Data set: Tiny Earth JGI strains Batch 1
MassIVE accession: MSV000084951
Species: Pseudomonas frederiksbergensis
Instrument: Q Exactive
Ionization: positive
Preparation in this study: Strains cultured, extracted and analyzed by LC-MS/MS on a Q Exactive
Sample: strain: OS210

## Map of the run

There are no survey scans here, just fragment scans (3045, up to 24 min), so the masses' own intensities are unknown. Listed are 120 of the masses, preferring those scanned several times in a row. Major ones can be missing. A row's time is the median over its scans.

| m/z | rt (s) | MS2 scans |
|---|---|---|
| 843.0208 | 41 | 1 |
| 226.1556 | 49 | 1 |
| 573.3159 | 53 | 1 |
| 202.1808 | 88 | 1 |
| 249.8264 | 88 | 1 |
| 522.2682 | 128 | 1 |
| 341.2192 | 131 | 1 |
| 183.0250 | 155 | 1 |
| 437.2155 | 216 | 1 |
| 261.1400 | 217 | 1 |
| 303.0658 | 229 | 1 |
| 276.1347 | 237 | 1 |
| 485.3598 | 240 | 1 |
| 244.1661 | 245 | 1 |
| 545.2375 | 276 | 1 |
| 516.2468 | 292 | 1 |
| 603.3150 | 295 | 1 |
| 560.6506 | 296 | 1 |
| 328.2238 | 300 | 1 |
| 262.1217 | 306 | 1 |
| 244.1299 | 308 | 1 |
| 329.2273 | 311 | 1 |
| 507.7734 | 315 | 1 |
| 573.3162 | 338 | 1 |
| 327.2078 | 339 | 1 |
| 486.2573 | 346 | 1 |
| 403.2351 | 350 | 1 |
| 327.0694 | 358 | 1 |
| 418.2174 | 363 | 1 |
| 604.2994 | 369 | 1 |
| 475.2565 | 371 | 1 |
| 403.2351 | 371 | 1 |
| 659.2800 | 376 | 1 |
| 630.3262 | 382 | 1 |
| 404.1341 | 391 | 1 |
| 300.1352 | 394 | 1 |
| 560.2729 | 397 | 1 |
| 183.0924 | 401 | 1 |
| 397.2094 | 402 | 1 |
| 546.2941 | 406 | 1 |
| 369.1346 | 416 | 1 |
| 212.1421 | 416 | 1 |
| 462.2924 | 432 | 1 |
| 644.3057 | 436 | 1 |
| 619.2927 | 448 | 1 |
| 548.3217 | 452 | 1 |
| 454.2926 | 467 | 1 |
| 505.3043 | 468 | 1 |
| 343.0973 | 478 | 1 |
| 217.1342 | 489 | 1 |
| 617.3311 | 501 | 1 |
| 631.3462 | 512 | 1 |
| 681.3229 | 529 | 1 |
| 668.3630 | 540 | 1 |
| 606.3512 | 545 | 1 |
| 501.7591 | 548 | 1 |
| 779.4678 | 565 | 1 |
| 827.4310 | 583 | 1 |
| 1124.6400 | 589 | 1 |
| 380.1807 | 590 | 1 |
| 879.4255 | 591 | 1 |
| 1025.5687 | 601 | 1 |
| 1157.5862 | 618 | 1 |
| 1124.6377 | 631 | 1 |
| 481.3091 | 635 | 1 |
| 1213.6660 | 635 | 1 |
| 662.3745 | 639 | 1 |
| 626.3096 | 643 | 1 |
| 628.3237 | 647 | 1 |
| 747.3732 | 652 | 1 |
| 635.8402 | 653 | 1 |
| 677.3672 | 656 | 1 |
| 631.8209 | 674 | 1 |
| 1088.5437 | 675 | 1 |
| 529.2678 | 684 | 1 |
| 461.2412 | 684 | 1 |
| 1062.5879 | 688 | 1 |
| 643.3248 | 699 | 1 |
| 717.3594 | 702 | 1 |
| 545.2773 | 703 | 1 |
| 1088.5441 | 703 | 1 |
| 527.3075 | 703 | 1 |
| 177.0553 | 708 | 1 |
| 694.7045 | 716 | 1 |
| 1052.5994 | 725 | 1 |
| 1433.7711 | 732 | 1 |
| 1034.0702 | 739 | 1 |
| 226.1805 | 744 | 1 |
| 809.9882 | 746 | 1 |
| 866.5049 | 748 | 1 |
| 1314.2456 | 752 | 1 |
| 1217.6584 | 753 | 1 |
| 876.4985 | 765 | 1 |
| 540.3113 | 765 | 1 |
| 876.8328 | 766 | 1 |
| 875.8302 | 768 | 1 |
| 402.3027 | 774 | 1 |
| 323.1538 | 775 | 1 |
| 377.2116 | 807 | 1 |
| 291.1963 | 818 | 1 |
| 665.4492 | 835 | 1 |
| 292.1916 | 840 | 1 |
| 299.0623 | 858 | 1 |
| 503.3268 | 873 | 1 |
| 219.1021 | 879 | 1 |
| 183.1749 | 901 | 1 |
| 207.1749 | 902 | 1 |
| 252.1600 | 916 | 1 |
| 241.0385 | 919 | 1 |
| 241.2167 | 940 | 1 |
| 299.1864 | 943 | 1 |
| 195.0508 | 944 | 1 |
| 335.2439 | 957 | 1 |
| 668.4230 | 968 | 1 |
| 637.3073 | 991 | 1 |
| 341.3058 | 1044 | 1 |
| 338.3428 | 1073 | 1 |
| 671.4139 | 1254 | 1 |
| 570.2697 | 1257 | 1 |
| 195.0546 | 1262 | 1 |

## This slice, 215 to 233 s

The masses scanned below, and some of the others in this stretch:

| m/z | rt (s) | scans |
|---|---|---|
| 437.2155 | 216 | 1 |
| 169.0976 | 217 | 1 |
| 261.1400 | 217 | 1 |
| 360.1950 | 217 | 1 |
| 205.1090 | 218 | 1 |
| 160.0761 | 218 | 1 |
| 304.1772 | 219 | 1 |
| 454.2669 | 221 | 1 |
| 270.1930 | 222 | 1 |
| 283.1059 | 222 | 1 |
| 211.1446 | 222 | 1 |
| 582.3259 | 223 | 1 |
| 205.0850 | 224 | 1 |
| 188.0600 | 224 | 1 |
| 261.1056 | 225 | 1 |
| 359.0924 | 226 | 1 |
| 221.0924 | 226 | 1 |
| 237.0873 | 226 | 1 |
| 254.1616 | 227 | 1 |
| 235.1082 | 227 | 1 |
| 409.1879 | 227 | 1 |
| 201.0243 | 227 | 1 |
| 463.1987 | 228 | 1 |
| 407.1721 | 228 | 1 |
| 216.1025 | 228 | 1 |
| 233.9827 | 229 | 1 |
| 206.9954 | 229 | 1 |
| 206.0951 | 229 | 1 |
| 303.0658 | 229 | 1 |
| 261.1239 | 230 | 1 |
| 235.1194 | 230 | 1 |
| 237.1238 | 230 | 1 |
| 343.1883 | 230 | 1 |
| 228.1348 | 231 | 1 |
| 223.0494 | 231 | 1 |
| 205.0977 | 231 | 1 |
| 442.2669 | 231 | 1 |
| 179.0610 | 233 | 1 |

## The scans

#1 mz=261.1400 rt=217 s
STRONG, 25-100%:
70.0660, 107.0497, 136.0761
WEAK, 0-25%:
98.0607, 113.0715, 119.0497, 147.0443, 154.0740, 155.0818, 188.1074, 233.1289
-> Fragments with one fitting formula: 155.0818 C7H11N2O2+, 98.0607 C5H8NO+.

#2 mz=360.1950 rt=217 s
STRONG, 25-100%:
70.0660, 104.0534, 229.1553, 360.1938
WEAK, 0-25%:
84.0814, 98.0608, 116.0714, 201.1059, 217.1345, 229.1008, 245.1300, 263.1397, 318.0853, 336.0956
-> Ion C16H30N3O4S+, likely [M+H]+ of C16H29N3O4S; structure open.
Peak assignments: 70.0660 C4H8N+; 84.0814 C5H10N+; 98.0608 C5H8NO+; 104.0534 C4H10NS+; 116.0714 C5H10NO2+; 201.1059 C9H17N2OS+; 217.1345 C13H17N2O+; 229.1008 C10H17N2O2S+; 229.1553 C11H21N2O3+; 245.1300 C14H17N2O2+; 263.1397 C14H19N2O3+; 360.1938 precursor
Chance of each structure for C16H29N3O4S [M+H]+: Met-Pro-Leu, CSCCC(N)C(=O)N1CCCC1C(=O)NC(CC(C)C)C(=O)O, p=0.20; Met-Pro-Ile, CCC(C)C(NC(=O)C1CCCN1C(=O)C(N)CCSC)C(=O)O, p=0.17; something else, p=0.63

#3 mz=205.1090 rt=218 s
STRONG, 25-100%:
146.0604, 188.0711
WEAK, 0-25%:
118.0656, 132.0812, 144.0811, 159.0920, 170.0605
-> The ion is C10H13N4O+. Another ion of the same compound would help confirm this.

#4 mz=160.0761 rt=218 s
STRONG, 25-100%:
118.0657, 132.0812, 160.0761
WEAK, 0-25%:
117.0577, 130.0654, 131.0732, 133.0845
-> [M+H]+ of Indole-3-acetaldehyde (C10H9NO); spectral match. O=CCc1c[nH]c2ccccc12 Isomers are not excluded.
Peak assignments: 118.0657 C8H8N+ loss of C2H2O; 130.0654 C9H8N+ indolylmethyl (quinolinium); 132.0812 C9H10N+ loss of CO; 160.0761 precursor

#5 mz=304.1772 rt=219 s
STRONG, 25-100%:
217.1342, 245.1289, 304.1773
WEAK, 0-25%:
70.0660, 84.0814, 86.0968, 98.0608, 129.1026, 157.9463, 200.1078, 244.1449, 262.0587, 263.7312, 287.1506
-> [M+H]+ of C15H21N5O2; probably N=C(N)NCCCC1NC(=O)C(Cc2ccccc2)NC1=O or a near isomer.
Peak assignments: 70.0660 C4H8N+; 84.0814 C5H10N+; 86.0968 C5H12N+; 98.0608 C5H8NO+; 129.1026 C6H13N2O+; 217.1342 C13H17N2O+ loss of C2H5N3O; 244.1449 C14H18N3O+ loss of CH4N2O; 245.1289 C14H17N2O2+ loss of CH5N3; 287.1506 C15H19N4O2+ loss of NH3; 304.1773 precursor

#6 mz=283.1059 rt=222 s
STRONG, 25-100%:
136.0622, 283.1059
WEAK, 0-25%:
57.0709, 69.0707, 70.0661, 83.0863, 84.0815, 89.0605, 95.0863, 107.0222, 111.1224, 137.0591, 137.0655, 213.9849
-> [M+Na]+ of C14H16N2O3; a weak lead is cyclo(tyrosyl-prolyl), O=C1NC(Cc2ccc(O)cc2)C(=O)N2CCCC12 or something close to it. Another ion of the same compound would help confirm this.
Peak assignments: 57.0709 C4H9+; 69.0707 C5H9+; 70.0661 C4H8N+; 83.0863 C6H11+; 84.0815 C5H10N+; 95.0863 C7H11+; 107.0222 C3H4N2NaO+; 283.1059 precursor

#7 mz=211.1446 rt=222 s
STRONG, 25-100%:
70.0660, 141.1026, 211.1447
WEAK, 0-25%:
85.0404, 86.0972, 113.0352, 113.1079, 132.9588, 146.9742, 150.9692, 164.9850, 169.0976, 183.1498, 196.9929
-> Ion C11H19N2O2+, likely [M+H]+ of C11H18N2O2; structure open.
Peak assignments: 70.0660 C4H8N+; 85.0404 C3H5N2O+; 86.0972 C5H12N+; 113.0352 C4H5N2O2+ loss of C7H14; 113.1079 C6H13N2+ loss of C5H6O2; 141.1026 C7H13N2O+ loss of C4H6O; 169.0976 C8H13N2O2+ loss of C3H6; 183.1498 C10H19N2O+ loss of CO; 211.1447 precursor
Chance of each structure for C11H18N2O2 [M+H]+: Cyclo(proline-leucine), CC(C)CC1NC(=O)C2CCCN2C1=O, p=0.26; something else, p=0.74

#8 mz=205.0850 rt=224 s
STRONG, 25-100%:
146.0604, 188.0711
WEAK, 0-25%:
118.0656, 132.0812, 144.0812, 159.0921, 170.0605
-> Fragments with one fitting formula: 159.0921 C10H11N2+, 144.0812 C10H10N+.

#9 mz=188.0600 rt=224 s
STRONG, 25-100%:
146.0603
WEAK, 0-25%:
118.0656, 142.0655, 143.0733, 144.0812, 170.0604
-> Fragments with one fitting formula: 146.0603 C9H8NO+, 118.0656 C8H8N+.

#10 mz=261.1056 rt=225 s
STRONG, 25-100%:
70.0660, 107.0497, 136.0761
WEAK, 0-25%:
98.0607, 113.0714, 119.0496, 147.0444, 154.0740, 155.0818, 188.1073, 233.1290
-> Fragments with one fitting formula: 136.0761 C8H10NO+, 107.0497 C7H7O+, 98.0607 C5H8NO+.

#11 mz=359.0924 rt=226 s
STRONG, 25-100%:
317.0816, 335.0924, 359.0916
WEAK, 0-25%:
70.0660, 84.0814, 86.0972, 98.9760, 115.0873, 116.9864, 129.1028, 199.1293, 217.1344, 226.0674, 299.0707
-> Losses from the precursor: C2H2O to 317.0816, C2H4O2 to 299.0707. Fragments with one fitting formula: 129.1028 C6H13N2O+, 115.0873 C5H11N2O+, 86.0972 C5H12N+, 84.0814 C5H10N+.

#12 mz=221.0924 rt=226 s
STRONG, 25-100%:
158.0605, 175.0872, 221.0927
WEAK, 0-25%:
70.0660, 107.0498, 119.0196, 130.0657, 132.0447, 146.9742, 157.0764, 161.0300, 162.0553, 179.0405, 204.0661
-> [M+H]+ of C11H12N2O3; best candidate, uncertain: Oxindolylalanine, NC(CC1C(=O)Nc2ccccc21)C(=O)O.
Peak assignments: 70.0660 C4H8N+; 130.0657 C9H8N+ loss of C2H5NO3; 132.0447 C8H6NO+ loss of C3H7NO2; 157.0764 C10H9N2+ loss of CH2O2 + H2O; 158.0605 C10H8NO+ loss of CH5NO2; 175.0872 C10H11N2O+ loss of CH2O2; 204.0661 C11H10NO3+ loss of NH3; 221.0927 precursor
Chance of each structure for C11H12N2O3 [M+H]+: Oxindolylalanine, NC(CC1C(=O)Nc2ccccc21)C(=O)O, p=0.63; O=C(O)C1CC2c3ccccc3NOC2N1, p=0.04; 2-(3-amino-2-oxo-3,4-dihydro-1H-quinolin-4-yl)acetic acid, NC1C(=O)Nc2ccccc2C1CC(=O)O, p=0.04; O=C(O)C1CC2(O)c3ccccc3NC2N1, p=0.03; something else, p=0.26

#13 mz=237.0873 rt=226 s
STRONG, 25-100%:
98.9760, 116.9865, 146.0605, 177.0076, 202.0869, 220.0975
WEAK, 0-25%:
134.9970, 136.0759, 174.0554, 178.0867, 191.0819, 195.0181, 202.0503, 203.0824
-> The ion is C11H13N2O4+. Much of the strong signal is not assigned to this ion.

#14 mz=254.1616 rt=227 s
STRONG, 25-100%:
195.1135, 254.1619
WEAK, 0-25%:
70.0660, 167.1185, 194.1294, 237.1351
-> [M+H]+ of C11H19N5O2; a weak lead is Verpacamide A, NC(N)=NCCCC1NC(=O)C2CCCN2C1=O or something close to it. Likely class: Carboxylic acids and derivatives.
Peak assignments: 70.0660 C4H8N+; 167.1185 C9H15N2O+ loss of C2H5N3O; 194.1294 C10H16N3O+ loss of CH4N2O; 195.1135 C10H15N2O2+ loss of CH5N3; 237.1351 C11H17N4O2+ loss of NH3; 254.1619 precursor

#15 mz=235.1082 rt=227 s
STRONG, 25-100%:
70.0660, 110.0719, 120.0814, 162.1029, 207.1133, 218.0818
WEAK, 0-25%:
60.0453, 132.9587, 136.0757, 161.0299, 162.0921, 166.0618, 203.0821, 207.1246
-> Ion C12H15N2O3+, likely [M+H]+ of C12H14N2O3; structure open.
Peak assignments: 60.0453 C2H6NO+; 70.0660 C4H8N+; 120.0814 C8H10N+; 136.0757 C8H10NO+ loss of C4H5NO2; 162.0921 C10H12NO+ loss of C2H3NO2; 203.0821 C11H11N2O2+ loss of CH4O; 207.1133 C11H15N2O2+ loss of CO; 218.0818 C12H12NO3+ loss of NH3
Chance of each structure for C12H14N2O3 [M+H]+: CYCLO(-PHE-SER), O=C1NC(Cc2ccccc2)C(=O)NC1CO, p=0.26; something else, p=0.74

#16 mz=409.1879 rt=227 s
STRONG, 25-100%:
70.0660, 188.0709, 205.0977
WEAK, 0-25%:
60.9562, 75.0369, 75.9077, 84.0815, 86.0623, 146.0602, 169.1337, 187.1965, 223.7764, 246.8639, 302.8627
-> [2M+H]+ of C11H12N2O2, probably Tryptophan, NC(Cc1c[nH]c2ccccc12)C(=O)O. Another ion of the same compound would help confirm this.
Peak assignments: 70.0660 C4H8N+; 84.0815 C5H10N+; 146.0602 C9H8NO+; 169.1337 C9H17N2O+; 188.0709 C11H10NO2+ from *C(Cc1c[nH]c2ccccc12)C(=O)O; 205.0977 C11H13N2O2+

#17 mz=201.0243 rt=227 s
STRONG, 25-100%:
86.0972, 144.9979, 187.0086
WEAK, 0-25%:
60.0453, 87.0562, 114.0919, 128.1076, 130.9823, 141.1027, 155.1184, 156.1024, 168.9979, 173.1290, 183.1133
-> Losses from the precursor: CH4O to 168.9979.

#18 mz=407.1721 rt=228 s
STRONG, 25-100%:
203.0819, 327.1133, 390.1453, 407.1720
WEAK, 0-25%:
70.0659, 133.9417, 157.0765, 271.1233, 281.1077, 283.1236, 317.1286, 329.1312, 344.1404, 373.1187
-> [M+H]+ of C22H22N4O4; best candidate, uncertain: NC(Cc1c(-c2[nH]c3ccccc3c2CC(N)C(=O)O)[nH]c2ccccc12)C(=O)O.
Peak assignments: 70.0659 C4H8N+; 157.0765 C10H9N2+; 203.0819 C11H11N2O2+; 271.1233 C19H15N2+; 281.1077 C20H13N2+; 283.1236 C20H15N2+; 327.1133 C21H15N2O2+; 344.1404 C21H18N3O2+ loss of CH5NO2; 390.1453 C22H20N3O4+ loss of NH3; 407.1720 precursor
Chance of each structure for C22H22N4O4 [M+H]+: NC(Cc1c(-c2[nH]c3ccccc3c2CC(N)C(=O)O)[nH]c2ccccc12)C(=O)O, p=0.52; NC(Cc1cn(C2(CC(N)C(=O)O)C=Nc3ccccc32)c2ccccc12)C(=O)O, p=0.04; something else, p=0.44

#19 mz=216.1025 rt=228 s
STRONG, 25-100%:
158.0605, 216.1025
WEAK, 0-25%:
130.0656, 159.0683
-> Ion C13H14NO2+, likely [M+H]+ of C13H13NO2; structure open.
Peak assignments: 130.0656 C9H8N+ loss of C4H6O2; 158.0605 C10H8NO+ loss of C3H6O; 216.1025 precursor

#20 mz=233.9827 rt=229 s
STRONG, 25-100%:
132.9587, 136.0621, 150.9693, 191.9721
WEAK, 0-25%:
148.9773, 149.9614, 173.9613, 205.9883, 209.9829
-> Reads as inorganic or metal-containing ion.

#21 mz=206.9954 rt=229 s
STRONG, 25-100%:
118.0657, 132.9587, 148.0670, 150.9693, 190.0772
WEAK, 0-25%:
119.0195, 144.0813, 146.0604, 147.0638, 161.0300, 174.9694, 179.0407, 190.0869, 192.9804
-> Losses from the precursor: CH4O to 174.9694.

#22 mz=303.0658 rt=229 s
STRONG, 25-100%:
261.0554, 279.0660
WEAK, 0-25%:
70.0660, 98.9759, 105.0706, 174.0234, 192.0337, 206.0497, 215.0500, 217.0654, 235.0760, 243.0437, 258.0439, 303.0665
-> Probably not a sample metabolite as such: calcium adduct ion, CaC13H15N2O4+.

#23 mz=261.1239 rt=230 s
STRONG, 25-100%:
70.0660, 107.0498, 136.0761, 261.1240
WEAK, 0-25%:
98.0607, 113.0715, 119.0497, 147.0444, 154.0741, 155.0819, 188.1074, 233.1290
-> Level 2: cyclo(tyrosyl-prolyl) | C14H16N2O3 | [M+H]+ | O=C1C(Cc2ccc(O)cc2)N=C(O)C2CCCN12.
Peak assignments: 70.0660 C4H8N+ pyrrolinium (proline/pyrrolidine immonium); 98.0607 C5H8NO+; 107.0498 C7H7O+ hydroxybenzyl; 113.0715 C5H9N2O+; 119.0497 C8H7O+; 136.0761 C8H10NO+ tyrosine immonium; 147.0444 C9H7O2+; 155.0819 C7H11N2O2+ from *C1N=C(O)C2CCCN2C1=O; 188.1074 C12H14NO+ loss of C2H3NO2; 233.1290 C13H17N2O2+ loss of CO; 261.1240 precursor

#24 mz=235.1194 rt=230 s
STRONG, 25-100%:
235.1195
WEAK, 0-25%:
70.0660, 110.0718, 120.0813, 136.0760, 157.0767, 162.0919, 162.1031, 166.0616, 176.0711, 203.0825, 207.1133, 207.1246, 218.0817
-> The ion is C11H15N4O2+.
Peak assignments: 70.0660 C4H8N+; 110.0718 C5H8N3+; 120.0813 C8H10N+; 136.0760 C8H10NO+ loss of C3H5N3O; 157.0767 C10H9N2+ loss of CH6N2O2; 162.0919 C10H12NO+ loss of CH3N3O; 162.1031 C9H12N3+ loss of C2H3NO2; 166.0616 C7H8N3O2+ loss of C4H7N; 176.0711 C10H10NO2+ loss of CH5N3; 207.1246 C10H15N4O+ loss of CO; 235.1195 precursor

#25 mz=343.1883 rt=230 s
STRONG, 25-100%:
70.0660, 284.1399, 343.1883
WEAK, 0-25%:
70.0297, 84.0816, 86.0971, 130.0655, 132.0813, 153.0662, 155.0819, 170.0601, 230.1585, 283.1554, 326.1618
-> [M+H]+ of C17H22N6O2; a weak lead is NC(N)=NCCCC1NC(=O)C(Cc2c[nH]c3ccccc23)NC1=O or something close to it.
Peak assignments: 70.0297 C3H4NO+; 70.0660 C4H8N+; 84.0816 C5H10N+; 86.0971 C5H12N+; 130.0655 C9H8N+; 132.0813 C9H10N+; 153.0662 C7H9N2O2+; 155.0819 C7H11N2O2+; 170.0601 C11H8NO+; 283.1554 C16H19N4O+ loss of CH4N2O; 284.1399 C16H18N3O2+ loss of CH5N3; 326.1618 C17H20N5O2+ loss of NH3; 343.1883 precursor

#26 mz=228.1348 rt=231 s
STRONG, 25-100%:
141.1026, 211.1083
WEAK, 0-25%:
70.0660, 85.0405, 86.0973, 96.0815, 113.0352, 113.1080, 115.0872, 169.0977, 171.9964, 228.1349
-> Ion C10H18N3O3+, likely [M+H]+ of C10H17N3O3; structure open.
Peak assignments: 70.0660 C4H8N+; 85.0405 C3H5N2O+; 113.0352 C4H5N2O2+; 113.1080 C6H13N2+; 141.1026 C7H13N2O+ loss of C3H5NO2; 169.0977 C8H13N2O2+ loss of C2H5NO; 211.1083 C10H15N2O3+ loss of NH3; 228.1349 precursor
Chance of each structure for C10H17N3O3 [M+H]+: Cordycedipeptide A, CCC(C)C1NC(=O)C(CC(N)=O)NC1=O, p=0.39; CC(C)CC1NC(=O)C(CC(N)=O)NC1=O, p=0.20; something else, p=0.41

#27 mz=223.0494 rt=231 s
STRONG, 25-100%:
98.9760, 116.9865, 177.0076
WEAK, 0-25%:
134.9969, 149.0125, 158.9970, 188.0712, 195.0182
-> Probably not a sample metabolite as such: calcium adduct ion, CaC6H15O6+.

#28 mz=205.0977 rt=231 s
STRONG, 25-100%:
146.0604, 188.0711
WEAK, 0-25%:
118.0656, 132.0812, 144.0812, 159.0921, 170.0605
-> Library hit: Tryptophan; C11H12N2O2; [M+H]+; NC(Cc1c[nH]c2ccccc12)C(=O)O. The spectrum does not separate it from O=C(O)CNCc1c[nH]c2ccccc12.
Peak assignments: 118.0656 C8H8N+ loss of C3H5NO2; 132.0812 C9H10N+ loss of C2H3NO2; 144.0812 C10H10N+ loss of CH3NO2; 146.0604 C9H8NO+ loss of C2H5NO; 159.0921 C10H11N2+ loss of CH2O2; 170.0605 C11H8NO+ loss of H2O + NH3; 188.0711 C11H10NO2+ loss of NH3

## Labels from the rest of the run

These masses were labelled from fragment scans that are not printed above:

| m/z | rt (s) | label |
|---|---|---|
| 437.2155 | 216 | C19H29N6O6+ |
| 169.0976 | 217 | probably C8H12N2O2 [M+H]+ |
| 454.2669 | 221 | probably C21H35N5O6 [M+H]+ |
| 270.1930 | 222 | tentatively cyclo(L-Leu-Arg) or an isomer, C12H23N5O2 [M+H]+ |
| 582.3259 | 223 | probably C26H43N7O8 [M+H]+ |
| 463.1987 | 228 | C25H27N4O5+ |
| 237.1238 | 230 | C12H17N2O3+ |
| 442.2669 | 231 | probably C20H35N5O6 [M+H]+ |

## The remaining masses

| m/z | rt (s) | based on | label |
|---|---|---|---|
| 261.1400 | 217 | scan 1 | not assigned |
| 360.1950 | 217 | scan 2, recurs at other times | probably C16H29N3O4S [M+H]+ (perhaps background, or a peak's tail) |
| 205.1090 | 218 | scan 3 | probably C10H13N4O+ |
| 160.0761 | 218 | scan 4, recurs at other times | putatively Indole-3-acetaldehyde, C10H9NO [M+H]+ (perhaps background, or a peak's tail) |
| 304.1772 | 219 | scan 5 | likely N=C(N)NCCCC1NC(=O)C(Cc2ccccc2)NC1=O or an isomer, C15H21N5O2 [M+H]+ |
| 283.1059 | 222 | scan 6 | tentatively cyclo(tyrosyl-prolyl) or an isomer, C14H16N2O3 [M+Na]+ |
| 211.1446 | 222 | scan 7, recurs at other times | probably C11H18N2O2 [M+H]+ (perhaps background, or a peak's tail) |
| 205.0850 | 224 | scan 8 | not assigned |
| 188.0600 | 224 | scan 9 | not assigned |
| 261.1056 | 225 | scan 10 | not assigned |
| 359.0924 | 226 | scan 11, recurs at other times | not assigned (perhaps background, or a peak's tail) |
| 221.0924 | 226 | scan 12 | tentatively Oxindolylalanine, C11H12N2O3 [M+H]+ |
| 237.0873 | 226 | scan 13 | probably C11H13N2O4+ (the spectrum may be mixed) |
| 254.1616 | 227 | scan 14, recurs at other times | tentatively Verpacamide A or an isomer, C11H19N5O2 [M+H]+ (perhaps background, or a peak's tail) |
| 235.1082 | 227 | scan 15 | probably C12H14N2O3 [M+H]+ |
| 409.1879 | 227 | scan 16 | likely Tryptophan, C11H12N2O2 [2M+H]+ |
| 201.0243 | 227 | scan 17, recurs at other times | not assigned (perhaps background, or a peak's tail) |
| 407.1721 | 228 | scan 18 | tentatively NC(Cc1c(-c2[nH]c3ccccc3c2CC(N)C(=O)O)[nH]c2ccccc12)C(=O)O, C22H22N4O4 [M+H]+ |
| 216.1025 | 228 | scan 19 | probably C13H13NO2 [M+H]+ |
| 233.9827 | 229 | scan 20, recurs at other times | probably an inorganic or metal-containing ion (perhaps background, or a peak's tail) |
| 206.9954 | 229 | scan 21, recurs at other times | not assigned (perhaps background, or a peak's tail) |
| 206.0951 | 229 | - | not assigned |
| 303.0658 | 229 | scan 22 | probably a calcium adduct ion |
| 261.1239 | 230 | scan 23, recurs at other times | putatively cyclo(tyrosyl-prolyl), C14H16N2O3 [M+H]+ (perhaps background, or a peak's tail) |
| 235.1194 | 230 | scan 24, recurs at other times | C11H15N4O2+ (perhaps background, or a peak's tail) |
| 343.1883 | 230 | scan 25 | tentatively NC(N)=NCCCC1NC(=O)C(Cc2c[nH]c3ccccc23)NC1=O or an isomer, C17H22N6O2 [M+H]+ |
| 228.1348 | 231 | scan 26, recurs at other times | probably C10H17N3O3 [M+H]+ (perhaps background, or a peak's tail) |
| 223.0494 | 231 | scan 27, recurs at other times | probably a calcium adduct ion (perhaps background, or a peak's tail) |
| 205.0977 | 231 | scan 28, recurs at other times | putatively Tryptophan or an isomer, C11H12N2O2 [M+H]+ (perhaps background, or a peak's tail) |
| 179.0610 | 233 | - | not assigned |